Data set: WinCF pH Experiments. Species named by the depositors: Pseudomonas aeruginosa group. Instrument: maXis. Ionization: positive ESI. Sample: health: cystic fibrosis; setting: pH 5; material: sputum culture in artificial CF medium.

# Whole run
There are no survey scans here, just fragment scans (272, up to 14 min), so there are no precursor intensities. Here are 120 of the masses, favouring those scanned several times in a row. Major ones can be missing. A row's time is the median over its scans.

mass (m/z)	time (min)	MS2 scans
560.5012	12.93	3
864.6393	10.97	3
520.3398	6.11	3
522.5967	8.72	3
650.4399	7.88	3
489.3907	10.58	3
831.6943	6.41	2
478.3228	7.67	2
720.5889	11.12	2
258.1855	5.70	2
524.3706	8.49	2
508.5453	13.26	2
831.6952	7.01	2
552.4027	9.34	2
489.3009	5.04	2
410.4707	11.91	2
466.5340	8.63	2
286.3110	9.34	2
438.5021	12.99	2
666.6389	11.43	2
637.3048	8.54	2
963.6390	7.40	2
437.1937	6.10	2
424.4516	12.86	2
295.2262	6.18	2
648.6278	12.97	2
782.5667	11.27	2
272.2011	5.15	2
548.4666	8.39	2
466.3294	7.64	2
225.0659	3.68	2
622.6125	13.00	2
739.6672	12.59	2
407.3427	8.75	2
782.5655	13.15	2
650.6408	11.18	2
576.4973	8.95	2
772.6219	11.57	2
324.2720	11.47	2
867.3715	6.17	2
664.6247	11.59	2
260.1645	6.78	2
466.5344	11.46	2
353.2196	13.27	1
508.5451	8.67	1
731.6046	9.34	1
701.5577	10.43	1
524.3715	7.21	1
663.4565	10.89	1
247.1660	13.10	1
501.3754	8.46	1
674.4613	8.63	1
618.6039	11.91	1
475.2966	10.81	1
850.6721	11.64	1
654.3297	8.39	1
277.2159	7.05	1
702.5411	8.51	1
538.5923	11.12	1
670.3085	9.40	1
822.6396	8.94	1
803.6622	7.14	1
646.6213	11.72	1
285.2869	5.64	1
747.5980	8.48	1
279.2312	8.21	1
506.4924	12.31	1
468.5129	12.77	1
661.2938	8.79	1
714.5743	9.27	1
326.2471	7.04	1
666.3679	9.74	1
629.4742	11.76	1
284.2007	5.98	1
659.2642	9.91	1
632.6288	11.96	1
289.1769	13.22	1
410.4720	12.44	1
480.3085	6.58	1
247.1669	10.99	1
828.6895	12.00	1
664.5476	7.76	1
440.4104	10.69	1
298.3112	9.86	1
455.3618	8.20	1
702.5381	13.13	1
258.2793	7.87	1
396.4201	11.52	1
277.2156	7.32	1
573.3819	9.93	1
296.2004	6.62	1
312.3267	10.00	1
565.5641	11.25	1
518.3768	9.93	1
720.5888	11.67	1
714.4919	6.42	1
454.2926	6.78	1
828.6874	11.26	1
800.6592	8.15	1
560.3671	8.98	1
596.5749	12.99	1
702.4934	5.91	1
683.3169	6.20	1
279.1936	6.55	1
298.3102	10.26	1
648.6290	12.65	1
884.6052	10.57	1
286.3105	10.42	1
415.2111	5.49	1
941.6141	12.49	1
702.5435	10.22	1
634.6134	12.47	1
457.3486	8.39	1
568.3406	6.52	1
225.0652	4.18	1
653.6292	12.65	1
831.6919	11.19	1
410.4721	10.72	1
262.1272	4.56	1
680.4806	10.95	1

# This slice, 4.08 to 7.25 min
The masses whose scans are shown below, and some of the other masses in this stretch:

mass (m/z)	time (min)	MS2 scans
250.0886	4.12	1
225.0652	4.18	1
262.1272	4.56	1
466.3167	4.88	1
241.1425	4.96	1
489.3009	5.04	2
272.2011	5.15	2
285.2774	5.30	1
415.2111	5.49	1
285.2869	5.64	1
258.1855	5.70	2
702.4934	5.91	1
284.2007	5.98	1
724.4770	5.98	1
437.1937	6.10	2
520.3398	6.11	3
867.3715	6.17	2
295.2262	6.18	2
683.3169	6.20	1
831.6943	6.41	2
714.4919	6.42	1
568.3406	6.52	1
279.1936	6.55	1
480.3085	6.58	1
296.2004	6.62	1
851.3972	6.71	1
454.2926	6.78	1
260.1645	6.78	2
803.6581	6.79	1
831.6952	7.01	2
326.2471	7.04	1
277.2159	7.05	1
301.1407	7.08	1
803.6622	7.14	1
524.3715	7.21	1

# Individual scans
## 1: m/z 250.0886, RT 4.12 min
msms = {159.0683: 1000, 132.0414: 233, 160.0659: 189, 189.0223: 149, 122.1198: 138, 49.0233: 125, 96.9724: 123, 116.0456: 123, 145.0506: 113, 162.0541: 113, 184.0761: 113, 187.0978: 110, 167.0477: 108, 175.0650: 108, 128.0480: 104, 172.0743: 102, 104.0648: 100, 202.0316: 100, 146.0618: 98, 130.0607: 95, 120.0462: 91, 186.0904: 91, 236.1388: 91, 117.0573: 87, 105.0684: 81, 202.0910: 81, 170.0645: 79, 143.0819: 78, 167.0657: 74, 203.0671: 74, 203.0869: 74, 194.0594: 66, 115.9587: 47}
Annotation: Tentative formulas, best first: C13H16NO2S+ 0.13.

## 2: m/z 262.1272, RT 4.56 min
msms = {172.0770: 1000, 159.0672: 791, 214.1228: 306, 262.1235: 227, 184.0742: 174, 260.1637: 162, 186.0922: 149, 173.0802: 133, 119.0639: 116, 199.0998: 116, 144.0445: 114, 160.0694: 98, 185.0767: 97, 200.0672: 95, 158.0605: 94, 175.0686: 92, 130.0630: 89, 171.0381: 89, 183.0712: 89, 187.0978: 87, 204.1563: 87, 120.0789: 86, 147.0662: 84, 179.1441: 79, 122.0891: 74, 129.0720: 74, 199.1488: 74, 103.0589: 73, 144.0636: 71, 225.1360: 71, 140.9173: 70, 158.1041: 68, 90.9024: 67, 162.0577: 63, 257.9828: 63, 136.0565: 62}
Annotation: Precursor loses CH4S to 214.1228.

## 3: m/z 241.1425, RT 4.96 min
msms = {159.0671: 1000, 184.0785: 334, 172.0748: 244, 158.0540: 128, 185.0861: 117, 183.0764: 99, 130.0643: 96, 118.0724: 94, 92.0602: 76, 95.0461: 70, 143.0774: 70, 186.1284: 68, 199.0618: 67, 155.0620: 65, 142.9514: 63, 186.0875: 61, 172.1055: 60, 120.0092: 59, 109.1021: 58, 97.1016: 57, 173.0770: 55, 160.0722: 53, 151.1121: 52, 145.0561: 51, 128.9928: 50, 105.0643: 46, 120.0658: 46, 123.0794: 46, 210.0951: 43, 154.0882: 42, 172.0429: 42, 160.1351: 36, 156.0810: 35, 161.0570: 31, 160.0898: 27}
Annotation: Fragments with one fitting formula: 151.1121 C10H15O+, 130.0643 C9H8N+, 109.1021 C8H13+, 97.1016 C7H13+.

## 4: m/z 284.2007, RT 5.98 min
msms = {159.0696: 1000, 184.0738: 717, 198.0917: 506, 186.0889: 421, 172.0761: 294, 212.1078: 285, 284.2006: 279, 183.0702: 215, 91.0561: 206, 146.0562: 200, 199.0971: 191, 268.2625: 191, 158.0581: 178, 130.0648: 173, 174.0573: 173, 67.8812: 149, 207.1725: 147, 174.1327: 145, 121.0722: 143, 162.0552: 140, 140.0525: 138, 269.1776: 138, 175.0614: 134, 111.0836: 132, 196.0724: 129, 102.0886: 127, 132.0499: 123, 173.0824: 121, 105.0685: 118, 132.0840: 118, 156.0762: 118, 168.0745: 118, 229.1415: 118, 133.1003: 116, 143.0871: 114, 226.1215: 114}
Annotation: Fragments with one fitting formula: 133.1003 C10H13+, 130.0648 C9H8N+. Commonly read as 130.0648 (indole methylene), though other structures fit.

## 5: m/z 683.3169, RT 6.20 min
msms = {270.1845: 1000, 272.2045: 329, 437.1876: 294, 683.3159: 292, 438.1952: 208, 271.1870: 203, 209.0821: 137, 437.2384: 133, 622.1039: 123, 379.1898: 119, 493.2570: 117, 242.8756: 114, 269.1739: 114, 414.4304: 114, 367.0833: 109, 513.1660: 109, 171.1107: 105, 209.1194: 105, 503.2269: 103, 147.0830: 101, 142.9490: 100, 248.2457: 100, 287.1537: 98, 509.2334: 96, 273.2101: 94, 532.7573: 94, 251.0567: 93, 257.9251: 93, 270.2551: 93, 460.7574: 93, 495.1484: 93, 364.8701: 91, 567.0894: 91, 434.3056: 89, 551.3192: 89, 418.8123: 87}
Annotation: Best ion formula, uncertain: C39H48NaO9+. Another ion of the same compound would help confirm this.

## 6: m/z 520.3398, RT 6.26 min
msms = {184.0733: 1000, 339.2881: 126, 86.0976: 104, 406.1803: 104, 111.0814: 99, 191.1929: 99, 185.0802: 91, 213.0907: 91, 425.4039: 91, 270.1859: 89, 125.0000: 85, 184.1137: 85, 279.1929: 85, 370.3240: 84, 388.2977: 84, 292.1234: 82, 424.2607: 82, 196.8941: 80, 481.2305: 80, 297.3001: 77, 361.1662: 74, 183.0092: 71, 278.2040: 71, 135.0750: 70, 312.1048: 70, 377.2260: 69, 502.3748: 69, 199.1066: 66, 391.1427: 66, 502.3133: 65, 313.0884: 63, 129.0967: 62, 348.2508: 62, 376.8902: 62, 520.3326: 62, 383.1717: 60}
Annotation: Likely formula C26H50NO7P ([M+H]+, ion C26H51NO7P+). Confidence 0.95. Likely class: Glycerophospholipids.
Peak formulas, by exact mass:
- 111.0814 = C7H11O+
- 125.0000 = C2H6O4P+
- 184.0733 = C5H15NO4P+
- 185.0802 = C9H13O4+
- 213.0907 = C14H13O2+
- 270.1859 = C18H24NO+
- 339.2881 = C21H39O3+
- 388.2977 = C21H43NO3P+
- 424.2607 = C23H39NO4P+

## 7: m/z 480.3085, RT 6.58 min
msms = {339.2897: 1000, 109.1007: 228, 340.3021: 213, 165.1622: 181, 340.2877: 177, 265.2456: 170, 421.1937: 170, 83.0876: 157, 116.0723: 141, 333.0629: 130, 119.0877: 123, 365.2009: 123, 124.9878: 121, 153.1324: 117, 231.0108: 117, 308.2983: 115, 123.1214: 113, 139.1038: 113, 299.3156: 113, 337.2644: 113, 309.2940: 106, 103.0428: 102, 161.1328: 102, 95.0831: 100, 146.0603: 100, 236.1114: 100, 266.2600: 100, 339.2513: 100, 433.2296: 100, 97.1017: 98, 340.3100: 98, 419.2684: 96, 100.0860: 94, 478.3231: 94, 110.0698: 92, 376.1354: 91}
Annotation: [M+H]+ of LPE 18:1, C23H46NO7P (rule-based lipid annotation).
Peak formulas, by exact mass:
- 97.1017 = C7H13+
- 109.1007 = C8H13+
- 146.0603 = C9H8NO+
- 161.1328 = C12H17+
- 339.2513 = C20H35O4+
- 339.2897 = C21H39O3+

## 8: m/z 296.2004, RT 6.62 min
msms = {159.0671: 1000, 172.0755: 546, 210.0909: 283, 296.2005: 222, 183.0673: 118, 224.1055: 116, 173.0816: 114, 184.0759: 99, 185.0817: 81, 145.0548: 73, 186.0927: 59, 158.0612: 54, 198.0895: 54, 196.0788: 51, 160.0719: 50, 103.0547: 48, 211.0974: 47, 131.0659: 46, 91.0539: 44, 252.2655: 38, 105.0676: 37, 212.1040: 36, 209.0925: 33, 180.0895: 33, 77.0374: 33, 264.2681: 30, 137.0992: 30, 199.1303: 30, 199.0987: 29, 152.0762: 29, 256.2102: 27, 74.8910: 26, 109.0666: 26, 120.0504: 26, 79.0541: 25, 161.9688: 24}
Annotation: Best ion formula, uncertain: C20H26NO+. Confidence 0.81. Likely class: Quinolines and derivatives.
Peak formulas, by exact mass:
- 91.0539 = C7H7+
- 103.0547 = C8H7+
- 159.0671 = C10H9NO+•
- 172.0755 = C11H10NO+
- 183.0673 = C12H9NO+•
- 184.0759 = C12H10NO+
- 210.0909 = C14H12NO+ (loss of C6H14)
- 224.1055 = C15H14NO+ (loss of C5H12)
- 296.2005 = C20H26NO+ (precursor)

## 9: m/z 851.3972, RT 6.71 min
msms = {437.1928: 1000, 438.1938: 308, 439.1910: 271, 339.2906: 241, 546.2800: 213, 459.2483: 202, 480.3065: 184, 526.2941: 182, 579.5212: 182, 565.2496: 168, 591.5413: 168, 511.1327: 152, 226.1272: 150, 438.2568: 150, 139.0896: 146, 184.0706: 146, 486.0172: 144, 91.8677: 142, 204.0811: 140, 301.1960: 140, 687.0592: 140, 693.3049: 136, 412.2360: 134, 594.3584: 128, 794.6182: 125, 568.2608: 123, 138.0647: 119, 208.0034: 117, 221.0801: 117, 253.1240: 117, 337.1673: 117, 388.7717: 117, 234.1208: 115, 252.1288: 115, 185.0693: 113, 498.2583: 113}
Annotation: Best ion formula, uncertain: C48H60NaO12+. A better scan would help confirm this. Confidence 0.71.
Peak formulas, by exact mass:
- 221.0801 = C12H13O4+
- 301.1960 = C23H25+
- 339.2906 = C21H39O3+
- 412.2360 = C27H33NaO2+•
- 459.2483 = C28H36NaO4+
- 511.1327 = C28H24NaO8+
- 526.2941 = C31H42O7+•

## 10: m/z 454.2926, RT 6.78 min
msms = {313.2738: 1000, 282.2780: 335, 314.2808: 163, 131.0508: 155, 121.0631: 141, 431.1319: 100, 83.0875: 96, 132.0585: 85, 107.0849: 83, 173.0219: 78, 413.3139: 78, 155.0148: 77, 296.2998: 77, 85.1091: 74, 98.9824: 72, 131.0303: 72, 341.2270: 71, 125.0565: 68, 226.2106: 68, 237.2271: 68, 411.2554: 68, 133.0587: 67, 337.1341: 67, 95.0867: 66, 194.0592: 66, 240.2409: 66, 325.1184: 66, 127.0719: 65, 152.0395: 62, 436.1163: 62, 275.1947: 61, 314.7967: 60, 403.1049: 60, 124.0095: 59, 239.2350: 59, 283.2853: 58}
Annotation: Fragments are those of a lysophosphatidylethanolamine. Mass fits LPE 16:0, C21H44NO7P, as [M+H]+.
Peak formulas, by exact mass:
- 107.0849 = C8H11+
- 173.0219 = C3H10O6P+
- 282.2780 = C18H36NO+
- 313.2738 = C19H37O3+

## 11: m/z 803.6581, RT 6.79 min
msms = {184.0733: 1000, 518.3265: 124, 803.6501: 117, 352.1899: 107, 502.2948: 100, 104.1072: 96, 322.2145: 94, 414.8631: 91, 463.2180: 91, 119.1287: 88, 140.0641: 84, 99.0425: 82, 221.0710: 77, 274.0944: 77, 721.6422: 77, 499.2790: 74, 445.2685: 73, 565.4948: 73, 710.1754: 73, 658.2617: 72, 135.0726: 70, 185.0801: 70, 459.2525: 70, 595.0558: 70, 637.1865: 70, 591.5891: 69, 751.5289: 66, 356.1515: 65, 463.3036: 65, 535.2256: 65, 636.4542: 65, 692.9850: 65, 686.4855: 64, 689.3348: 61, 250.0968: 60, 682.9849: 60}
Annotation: Tentatively the lipid SM 40:1;O3 (C45H91N2O7P, [M+H]+). A better scan would help confirm this. Confidence 0.67.
Peak formulas, by exact mass:
- 104.1072 = C5H14NO+
- 184.0733 = C5H15NO4P+
- 185.0801 = C9H13O4+
- 591.5891 = C43H75+

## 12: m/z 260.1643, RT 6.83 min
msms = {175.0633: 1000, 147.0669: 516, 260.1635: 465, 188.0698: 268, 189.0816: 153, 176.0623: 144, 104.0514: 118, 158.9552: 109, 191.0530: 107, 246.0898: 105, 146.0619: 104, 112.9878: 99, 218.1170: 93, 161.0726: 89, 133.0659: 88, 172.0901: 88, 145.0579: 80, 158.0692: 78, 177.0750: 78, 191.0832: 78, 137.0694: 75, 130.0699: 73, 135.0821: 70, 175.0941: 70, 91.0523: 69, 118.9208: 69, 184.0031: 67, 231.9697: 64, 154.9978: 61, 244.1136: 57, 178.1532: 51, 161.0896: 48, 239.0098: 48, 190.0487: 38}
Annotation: Likely 2-heptyl-3-hydroxy-4(1H)-Quinolone, CCCCCCCc1nc2ccccc2c(O)c1O or a close isomer (C16H21NO2, [M+H]+). Confidence 0.74. Likely class: Quinolines and derivatives.
Peak formulas, by exact mass:
- 147.0669 = C9H9NO+•
- 175.0633 = C10H9NO2+•
- 188.0698 = C11H10NO2+ (loss of C5H12)
- 218.1170 = C13H16NO2+ (loss of C3H6)
- 260.1635 = C16H22NO2+ (precursor)
Possible structures for C16H21NO2 [M+H]+ (probability):
- 2-heptyl-3-hydroxy-4(1H)-Quinolone, CCCCCCCc1nc2ccccc2c(O)c1O: 0.43
- not listed: 0.57

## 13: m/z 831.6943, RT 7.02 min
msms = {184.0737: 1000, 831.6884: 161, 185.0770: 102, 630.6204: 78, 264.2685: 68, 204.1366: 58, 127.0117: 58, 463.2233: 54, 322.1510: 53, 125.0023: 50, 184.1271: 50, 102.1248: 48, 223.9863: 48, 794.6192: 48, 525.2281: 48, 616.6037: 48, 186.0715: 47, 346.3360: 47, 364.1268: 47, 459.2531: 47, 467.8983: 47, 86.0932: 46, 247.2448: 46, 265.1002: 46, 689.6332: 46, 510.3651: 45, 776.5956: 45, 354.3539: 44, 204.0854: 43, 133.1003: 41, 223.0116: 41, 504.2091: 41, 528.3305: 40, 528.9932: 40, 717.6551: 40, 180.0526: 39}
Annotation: Best ion formula, uncertain: C47H96N2O7P+. Confidence 0.74. Likely class: Glycerophospholipids.
Peak formulas, by exact mass:
- 133.1003 = C10H13+
- 184.0737 = C5H15NO4P+
- 223.0116 = C5H8N2O6P+
- 264.2685 = C18H34N+
- 616.6037 = C41H78NO2+
- 630.6204 = C42H80NO2+
- 831.6884 = C47H96N2O7P+ (precursor)

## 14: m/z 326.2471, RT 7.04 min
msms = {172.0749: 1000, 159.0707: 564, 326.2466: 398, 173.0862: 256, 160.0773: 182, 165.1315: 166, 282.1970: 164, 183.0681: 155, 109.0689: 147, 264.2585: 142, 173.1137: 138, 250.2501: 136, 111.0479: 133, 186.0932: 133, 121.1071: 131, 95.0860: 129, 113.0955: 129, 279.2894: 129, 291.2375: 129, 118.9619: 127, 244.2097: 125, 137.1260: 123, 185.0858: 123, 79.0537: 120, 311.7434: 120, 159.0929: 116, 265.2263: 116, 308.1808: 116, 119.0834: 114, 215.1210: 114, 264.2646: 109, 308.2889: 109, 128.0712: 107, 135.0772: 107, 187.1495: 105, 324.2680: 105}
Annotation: Likely formula C22H31NO ([M+H]+, ion C22H32NO+). Some main peaks are unassigned, so the spectrum may be mixed.

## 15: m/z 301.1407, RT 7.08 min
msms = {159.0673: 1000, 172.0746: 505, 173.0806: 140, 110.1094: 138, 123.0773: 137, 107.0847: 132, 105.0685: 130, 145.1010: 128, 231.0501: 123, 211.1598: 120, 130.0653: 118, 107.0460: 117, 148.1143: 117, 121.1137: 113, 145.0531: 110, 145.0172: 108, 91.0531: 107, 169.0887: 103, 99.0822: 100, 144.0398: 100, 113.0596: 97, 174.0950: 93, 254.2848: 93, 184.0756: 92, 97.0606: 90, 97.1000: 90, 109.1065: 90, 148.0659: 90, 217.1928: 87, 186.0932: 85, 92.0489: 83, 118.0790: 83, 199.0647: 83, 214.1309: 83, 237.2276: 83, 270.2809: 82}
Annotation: Fragments with one fitting formula: 145.1010 C11H13+, 130.0653 C9H8N+, 107.0847 C8H11+, 97.1000 C7H13+, 92.0489 C6H6N+.

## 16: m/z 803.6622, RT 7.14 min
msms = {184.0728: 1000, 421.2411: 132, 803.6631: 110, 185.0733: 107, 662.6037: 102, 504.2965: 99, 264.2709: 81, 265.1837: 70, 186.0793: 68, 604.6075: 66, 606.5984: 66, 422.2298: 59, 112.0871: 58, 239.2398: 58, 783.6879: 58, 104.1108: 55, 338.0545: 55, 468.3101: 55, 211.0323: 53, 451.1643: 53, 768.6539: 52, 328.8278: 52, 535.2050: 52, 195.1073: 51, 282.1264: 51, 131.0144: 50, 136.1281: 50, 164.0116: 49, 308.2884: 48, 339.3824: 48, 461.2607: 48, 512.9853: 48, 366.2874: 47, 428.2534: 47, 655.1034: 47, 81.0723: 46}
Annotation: Best ion formula, uncertain: C45H92N2O7P+. Confidence 0.81.
Peak formulas, by exact mass:
- 164.0116 = C4H7NO4P+
- 184.0728 = C5H15NO4P+
- 428.2534 = C22H39NO5P+
- 468.3101 = C22H47NO7P+
- 606.5984 = C43H76N+
- 662.6037 = C42H80NO4+
- 803.6631 = C45H92N2O7P+ (precursor)

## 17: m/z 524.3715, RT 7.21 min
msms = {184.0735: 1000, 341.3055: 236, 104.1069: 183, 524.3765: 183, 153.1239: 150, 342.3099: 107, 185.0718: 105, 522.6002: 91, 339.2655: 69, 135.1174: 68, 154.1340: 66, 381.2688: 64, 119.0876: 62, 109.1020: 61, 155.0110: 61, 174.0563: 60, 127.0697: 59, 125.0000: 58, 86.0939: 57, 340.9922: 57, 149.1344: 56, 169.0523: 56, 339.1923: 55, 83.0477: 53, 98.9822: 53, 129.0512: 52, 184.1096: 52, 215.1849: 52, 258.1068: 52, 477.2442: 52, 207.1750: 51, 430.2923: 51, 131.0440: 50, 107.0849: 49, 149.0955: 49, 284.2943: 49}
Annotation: [M+H]+ of LPC 18:0, C26H54NO7P (rule-based lipid annotation).
Peak formulas, by exact mass:
- 104.1069 = C5H14NO+
- 107.0849 = C8H11+
- 109.1020 = C8H13+
- 125.0000 = C2H6O4P+
- 135.1174 = C10H15+
- 149.0955 = C10H13O+
- 155.0110 = C3H8O5P+
- 184.0735 = C5H15NO4P+
- 184.1096 = C6H19NO3P+
- 207.1750 = C14H23O+
- 284.2943 = C18H38NO+
- 339.1923 = C15H32O6P+
- 339.2655 = C17H40O4P+
- 341.3055 = C21H41O3+
- 430.2923 = C19H45NO7P+ (loss of C7H10)
- 524.3765 = C26H55NO7P+ (precursor)

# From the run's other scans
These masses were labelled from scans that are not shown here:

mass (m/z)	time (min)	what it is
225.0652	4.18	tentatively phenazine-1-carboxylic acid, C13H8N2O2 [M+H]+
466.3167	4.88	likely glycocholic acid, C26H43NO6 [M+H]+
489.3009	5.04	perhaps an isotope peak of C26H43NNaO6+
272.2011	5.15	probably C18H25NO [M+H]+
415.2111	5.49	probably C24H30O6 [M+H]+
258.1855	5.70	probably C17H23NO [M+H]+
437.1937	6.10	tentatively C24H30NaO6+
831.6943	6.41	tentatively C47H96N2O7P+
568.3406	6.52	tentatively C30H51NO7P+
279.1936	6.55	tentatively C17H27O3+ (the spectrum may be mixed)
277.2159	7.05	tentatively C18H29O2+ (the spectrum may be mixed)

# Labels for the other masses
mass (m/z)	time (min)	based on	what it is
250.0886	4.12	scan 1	no label
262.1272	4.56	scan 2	no label
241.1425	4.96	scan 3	no label
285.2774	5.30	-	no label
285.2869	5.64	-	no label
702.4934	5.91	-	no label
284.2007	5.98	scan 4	no label
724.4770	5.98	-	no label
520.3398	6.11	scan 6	probably C26H50NO7P [M+H]+
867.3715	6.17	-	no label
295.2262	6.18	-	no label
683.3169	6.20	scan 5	tentatively C39H48NaO9+
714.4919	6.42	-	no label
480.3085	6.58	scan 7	LPE 18:1, C23H46NO7P [M+H]+
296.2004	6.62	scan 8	tentatively C20H26NO+
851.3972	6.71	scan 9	tentatively C48H60NaO12+
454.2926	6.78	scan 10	LPE 16:0, C21H44NO7P [M+H]+
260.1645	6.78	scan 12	likely 2-heptyl-3-hydroxy-4(1H)-Quinolone or an isomer, C16H21NO2 [M+H]+
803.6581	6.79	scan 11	tentatively SM 40:1;O3, C45H91N2O7P [M+H]+
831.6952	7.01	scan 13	tentatively C47H96N2O7P+
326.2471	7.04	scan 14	probably C22H31NO [M+H]+ (the spectrum may be mixed)
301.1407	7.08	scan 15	no label
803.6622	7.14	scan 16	tentatively C45H92N2O7P+
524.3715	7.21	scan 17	LPC 18:0, C26H54NO7P [M+H]+